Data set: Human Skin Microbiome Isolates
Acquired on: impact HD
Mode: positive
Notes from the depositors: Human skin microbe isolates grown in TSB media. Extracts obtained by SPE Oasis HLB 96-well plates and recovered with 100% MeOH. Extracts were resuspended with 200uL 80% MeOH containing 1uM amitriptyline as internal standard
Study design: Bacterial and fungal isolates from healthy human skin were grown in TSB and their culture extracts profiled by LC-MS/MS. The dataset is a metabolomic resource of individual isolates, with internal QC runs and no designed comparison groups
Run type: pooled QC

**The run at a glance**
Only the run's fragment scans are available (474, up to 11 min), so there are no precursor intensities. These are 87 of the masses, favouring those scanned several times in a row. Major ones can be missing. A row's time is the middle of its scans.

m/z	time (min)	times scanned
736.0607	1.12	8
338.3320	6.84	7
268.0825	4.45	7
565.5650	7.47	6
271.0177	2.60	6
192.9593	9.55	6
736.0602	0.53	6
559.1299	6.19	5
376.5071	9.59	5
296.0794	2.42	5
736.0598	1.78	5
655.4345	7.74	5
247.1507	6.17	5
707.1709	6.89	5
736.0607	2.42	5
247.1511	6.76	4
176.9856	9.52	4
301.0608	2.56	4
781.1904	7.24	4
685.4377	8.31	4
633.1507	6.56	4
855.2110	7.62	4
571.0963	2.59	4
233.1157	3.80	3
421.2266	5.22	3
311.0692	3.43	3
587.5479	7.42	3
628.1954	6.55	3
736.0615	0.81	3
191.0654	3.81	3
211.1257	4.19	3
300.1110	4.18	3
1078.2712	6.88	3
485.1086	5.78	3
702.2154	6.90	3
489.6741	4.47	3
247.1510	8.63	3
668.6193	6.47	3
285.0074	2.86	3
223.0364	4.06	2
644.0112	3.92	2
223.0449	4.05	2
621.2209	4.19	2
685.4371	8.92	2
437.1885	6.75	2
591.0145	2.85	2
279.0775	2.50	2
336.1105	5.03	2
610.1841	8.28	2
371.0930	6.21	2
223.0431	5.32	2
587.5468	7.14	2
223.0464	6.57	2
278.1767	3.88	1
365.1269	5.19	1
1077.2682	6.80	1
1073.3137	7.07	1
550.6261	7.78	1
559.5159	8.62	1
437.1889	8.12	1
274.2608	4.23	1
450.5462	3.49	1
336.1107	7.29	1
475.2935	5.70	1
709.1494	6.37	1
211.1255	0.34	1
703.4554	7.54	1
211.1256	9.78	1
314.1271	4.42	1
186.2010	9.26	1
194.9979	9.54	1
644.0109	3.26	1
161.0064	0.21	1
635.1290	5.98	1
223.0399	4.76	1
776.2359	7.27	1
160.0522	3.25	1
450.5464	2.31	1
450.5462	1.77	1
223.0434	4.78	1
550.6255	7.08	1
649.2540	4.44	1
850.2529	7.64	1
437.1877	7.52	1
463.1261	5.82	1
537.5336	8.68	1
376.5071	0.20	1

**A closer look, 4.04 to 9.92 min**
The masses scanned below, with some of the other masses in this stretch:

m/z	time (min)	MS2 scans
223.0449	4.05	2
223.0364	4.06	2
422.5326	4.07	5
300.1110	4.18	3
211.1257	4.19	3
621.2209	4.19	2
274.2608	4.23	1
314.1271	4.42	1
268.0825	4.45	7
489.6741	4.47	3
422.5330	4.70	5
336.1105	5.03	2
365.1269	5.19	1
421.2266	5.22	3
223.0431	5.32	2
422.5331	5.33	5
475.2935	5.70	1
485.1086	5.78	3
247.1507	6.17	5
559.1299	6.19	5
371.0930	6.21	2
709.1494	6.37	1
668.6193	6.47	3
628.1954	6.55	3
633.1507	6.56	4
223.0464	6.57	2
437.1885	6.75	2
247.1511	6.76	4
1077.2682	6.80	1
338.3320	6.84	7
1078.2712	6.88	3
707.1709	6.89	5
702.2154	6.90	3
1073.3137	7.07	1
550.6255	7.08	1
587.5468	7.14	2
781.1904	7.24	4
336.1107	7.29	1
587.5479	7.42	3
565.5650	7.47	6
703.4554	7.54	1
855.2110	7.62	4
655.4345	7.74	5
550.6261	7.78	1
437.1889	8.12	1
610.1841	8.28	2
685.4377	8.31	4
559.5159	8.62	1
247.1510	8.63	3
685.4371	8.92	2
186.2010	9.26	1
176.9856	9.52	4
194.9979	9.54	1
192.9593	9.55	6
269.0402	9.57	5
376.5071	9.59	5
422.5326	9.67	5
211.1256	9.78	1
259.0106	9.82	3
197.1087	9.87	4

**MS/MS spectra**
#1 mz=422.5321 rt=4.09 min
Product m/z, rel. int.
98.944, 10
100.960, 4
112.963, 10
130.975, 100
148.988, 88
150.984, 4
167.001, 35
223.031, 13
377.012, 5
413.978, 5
Likely inorganic or metal-containing ion. (p = 0.80)

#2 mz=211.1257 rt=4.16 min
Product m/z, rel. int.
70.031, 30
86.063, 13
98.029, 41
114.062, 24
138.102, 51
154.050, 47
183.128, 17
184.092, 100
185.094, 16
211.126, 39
No confident match or formula.

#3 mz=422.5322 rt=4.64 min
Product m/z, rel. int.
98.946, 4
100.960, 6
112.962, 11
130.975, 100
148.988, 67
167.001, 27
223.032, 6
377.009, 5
Likely inorganic or metal-containing ion. (p = 0.80)

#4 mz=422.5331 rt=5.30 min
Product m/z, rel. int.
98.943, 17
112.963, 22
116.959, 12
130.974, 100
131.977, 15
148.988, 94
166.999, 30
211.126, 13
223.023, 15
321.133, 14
Likely inorganic or metal-containing ion. (p = 0.80)

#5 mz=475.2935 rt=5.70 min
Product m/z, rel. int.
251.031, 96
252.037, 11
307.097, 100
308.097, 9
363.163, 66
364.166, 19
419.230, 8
Best ion formula, uncertain: C26H35N8O+. Another ion of the same compound would help confirm this. Some main peaks are unassigned, so the spectrum may be mixed.

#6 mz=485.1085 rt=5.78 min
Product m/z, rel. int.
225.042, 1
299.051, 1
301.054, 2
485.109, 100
Likely siloxane background ion. A better scan would help confirm this. (p = 0.93)

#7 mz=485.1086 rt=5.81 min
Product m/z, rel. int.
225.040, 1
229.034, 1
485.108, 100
Likely siloxane background ion. A better scan would help confirm this. (p = 0.93)

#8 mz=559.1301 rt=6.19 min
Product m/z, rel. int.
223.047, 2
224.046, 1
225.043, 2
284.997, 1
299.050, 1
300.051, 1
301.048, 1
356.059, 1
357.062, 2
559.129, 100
Best ion formula, uncertain: C26H25ClN6NaO3S+. A better scan would help confirm this. (p = 0.69).
Peak assignments:
- 357.062 C17H11ClN6Na+
- 559.129 C26H25ClN6NaO3S+ precursor
Ranked candidates for C26H25ClN6O3S [M+Na]+:
- N#CCCN(C1CCCC1)S(=O)(=O)c1ccc(Nc2ncc3c(n2)-c2ccc(Cl)cc2NC(=O)C3)cc1 0.08
- [C-]#[N+]CCN(C1CCCC1)S(=O)(=O)c1ccc(Nc2ncc3c(n2)-c2ccc(Cl)cc2NC(=O)C3)cc1 0.03
- not listed 0.89

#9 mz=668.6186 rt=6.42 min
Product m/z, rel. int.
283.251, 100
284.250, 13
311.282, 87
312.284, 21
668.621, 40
Best ion formula, uncertain: C41H82NO5+. A better scan would help confirm this. (p = 0.73).
Peak assignments:
- 284.250 C21H32+•
- 668.621 C41H82NO5+ precursor

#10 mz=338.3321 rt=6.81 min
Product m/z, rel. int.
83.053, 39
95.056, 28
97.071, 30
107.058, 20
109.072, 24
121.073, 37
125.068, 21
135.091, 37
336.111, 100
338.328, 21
No confident match or formula.

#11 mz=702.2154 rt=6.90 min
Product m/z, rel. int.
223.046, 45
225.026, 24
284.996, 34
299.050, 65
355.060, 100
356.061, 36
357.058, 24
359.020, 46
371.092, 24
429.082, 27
Candidate ion formulas, none certain: C32H36N3O15+, score 0.14.

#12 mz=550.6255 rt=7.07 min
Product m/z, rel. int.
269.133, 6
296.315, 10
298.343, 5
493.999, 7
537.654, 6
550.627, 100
Likely inorganic or metal-containing ion. A better scan would help confirm this. (p = 0.74)

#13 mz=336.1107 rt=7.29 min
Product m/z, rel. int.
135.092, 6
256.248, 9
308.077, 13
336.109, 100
Best ion formula, uncertain: C17H14N5O3+. A better scan would help confirm this.

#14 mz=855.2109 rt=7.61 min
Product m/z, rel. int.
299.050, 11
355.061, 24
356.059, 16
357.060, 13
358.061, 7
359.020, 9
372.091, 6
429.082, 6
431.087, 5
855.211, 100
Best ion formula, uncertain: C42H40NaO18+. A better scan would help confirm this. (p = 0.76).
Peak assignments:
- 357.060 C18H13O8+
- 429.082 C21H17O10+
- 855.211 C42H40NaO18+ precursor

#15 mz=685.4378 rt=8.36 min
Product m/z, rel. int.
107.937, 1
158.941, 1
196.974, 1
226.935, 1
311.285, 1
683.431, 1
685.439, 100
Best ion formula, uncertain: C42H63NaO4P+. Another ion of the same compound would help confirm this.

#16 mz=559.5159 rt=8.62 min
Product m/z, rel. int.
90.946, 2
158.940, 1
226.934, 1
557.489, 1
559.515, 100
Likely inorganic or metal-containing ion. (p = 0.80)

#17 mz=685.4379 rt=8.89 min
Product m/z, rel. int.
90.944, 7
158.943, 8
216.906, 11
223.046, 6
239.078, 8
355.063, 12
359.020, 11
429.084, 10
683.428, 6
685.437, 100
Ion formula C42H63NaO4P+; adduct and structure open. Another ion of the same compound would help confirm this.

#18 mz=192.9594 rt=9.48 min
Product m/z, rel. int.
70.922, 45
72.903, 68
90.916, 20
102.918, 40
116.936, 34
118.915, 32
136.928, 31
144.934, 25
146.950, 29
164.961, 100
Likely inorganic or metal-containing ion. (p = 0.80)

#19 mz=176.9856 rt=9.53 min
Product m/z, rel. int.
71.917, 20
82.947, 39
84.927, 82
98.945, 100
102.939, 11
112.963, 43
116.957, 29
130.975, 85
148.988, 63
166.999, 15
Likely inorganic or metal-containing ion. (p = 0.80)

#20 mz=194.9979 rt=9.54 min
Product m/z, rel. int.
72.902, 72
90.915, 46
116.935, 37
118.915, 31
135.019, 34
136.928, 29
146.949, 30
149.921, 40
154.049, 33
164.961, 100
Likely inorganic or metal-containing ion. (p = 0.80)

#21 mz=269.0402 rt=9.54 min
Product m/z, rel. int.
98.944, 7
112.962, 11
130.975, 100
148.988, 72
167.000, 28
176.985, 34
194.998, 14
Likely inorganic or metal-containing ion. (p = 0.80)

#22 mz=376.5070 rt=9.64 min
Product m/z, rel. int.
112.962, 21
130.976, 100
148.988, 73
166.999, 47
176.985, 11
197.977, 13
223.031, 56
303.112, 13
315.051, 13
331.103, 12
Likely inorganic or metal-containing ion. A better scan would help confirm this. (p = 0.78)

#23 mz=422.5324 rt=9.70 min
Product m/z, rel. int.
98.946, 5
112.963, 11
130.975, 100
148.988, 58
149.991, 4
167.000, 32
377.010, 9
Likely inorganic or metal-containing ion. (p = 0.80)

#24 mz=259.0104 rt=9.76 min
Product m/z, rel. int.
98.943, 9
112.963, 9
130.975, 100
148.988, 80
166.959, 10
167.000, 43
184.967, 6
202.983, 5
Likely inorganic or metal-containing ion. A better scan would help confirm this. (p = 0.68)

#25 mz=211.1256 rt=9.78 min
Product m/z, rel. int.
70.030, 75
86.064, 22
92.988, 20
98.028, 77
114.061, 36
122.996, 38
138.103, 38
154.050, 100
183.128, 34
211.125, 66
Unknown.

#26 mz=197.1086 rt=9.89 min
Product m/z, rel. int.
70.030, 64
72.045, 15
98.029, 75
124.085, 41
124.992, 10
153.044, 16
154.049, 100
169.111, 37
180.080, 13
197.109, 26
Unknown.

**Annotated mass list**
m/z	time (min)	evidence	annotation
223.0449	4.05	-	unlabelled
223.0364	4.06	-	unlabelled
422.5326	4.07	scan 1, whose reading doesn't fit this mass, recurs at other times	unlabelled (perhaps background, or a peak's tail)
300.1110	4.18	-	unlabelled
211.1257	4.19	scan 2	unlabelled
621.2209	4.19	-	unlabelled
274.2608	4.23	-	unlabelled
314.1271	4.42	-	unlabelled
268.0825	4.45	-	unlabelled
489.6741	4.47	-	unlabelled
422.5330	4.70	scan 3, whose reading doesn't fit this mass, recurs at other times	unlabelled (perhaps background, or a peak's tail)
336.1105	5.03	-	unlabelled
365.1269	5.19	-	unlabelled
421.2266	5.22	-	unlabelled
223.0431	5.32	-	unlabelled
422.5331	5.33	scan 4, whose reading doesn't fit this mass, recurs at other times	unlabelled (perhaps background, or a peak's tail)
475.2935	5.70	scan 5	tentatively C26H35N8O+ (the spectrum may be mixed)
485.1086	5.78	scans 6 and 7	probably a siloxane background ion
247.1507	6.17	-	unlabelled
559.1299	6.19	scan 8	tentatively C26H25ClN6NaO3S+
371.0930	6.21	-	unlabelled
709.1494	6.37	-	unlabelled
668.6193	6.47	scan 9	tentatively C41H82NO5+
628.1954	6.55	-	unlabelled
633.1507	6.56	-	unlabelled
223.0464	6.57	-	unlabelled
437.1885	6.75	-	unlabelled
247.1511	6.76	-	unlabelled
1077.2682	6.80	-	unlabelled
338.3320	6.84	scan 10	unlabelled
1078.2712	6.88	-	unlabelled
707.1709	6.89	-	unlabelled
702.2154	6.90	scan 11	unlabelled
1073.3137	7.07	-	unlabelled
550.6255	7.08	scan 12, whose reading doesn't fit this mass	unlabelled
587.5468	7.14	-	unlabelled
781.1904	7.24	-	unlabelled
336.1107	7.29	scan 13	tentatively C17H14N5O3+
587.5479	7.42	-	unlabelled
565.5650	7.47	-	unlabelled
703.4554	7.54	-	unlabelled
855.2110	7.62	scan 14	tentatively C42H40NaO18+
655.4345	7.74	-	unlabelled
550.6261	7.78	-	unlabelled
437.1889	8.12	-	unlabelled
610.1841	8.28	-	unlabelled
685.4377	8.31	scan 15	tentatively C42H63NaO4P+
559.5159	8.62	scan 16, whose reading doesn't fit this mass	unlabelled
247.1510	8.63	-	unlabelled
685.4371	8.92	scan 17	probably C42H63NaO4P+
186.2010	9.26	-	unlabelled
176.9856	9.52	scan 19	probably an inorganic or metal-containing ion
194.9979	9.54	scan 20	probably an inorganic or metal-containing ion
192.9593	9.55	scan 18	probably an inorganic or metal-containing ion
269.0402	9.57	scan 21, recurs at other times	probably an inorganic or metal-containing ion (perhaps background, or a peak's tail)
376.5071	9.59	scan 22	probably an inorganic or metal-containing ion
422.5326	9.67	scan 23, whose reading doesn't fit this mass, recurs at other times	unlabelled (perhaps background, or a peak's tail)
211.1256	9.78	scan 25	unlabelled
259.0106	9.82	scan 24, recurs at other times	probably an inorganic or metal-containing ion (perhaps background, or a peak's tail)
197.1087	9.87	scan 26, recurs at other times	unlabelled (perhaps background, or a peak's tail)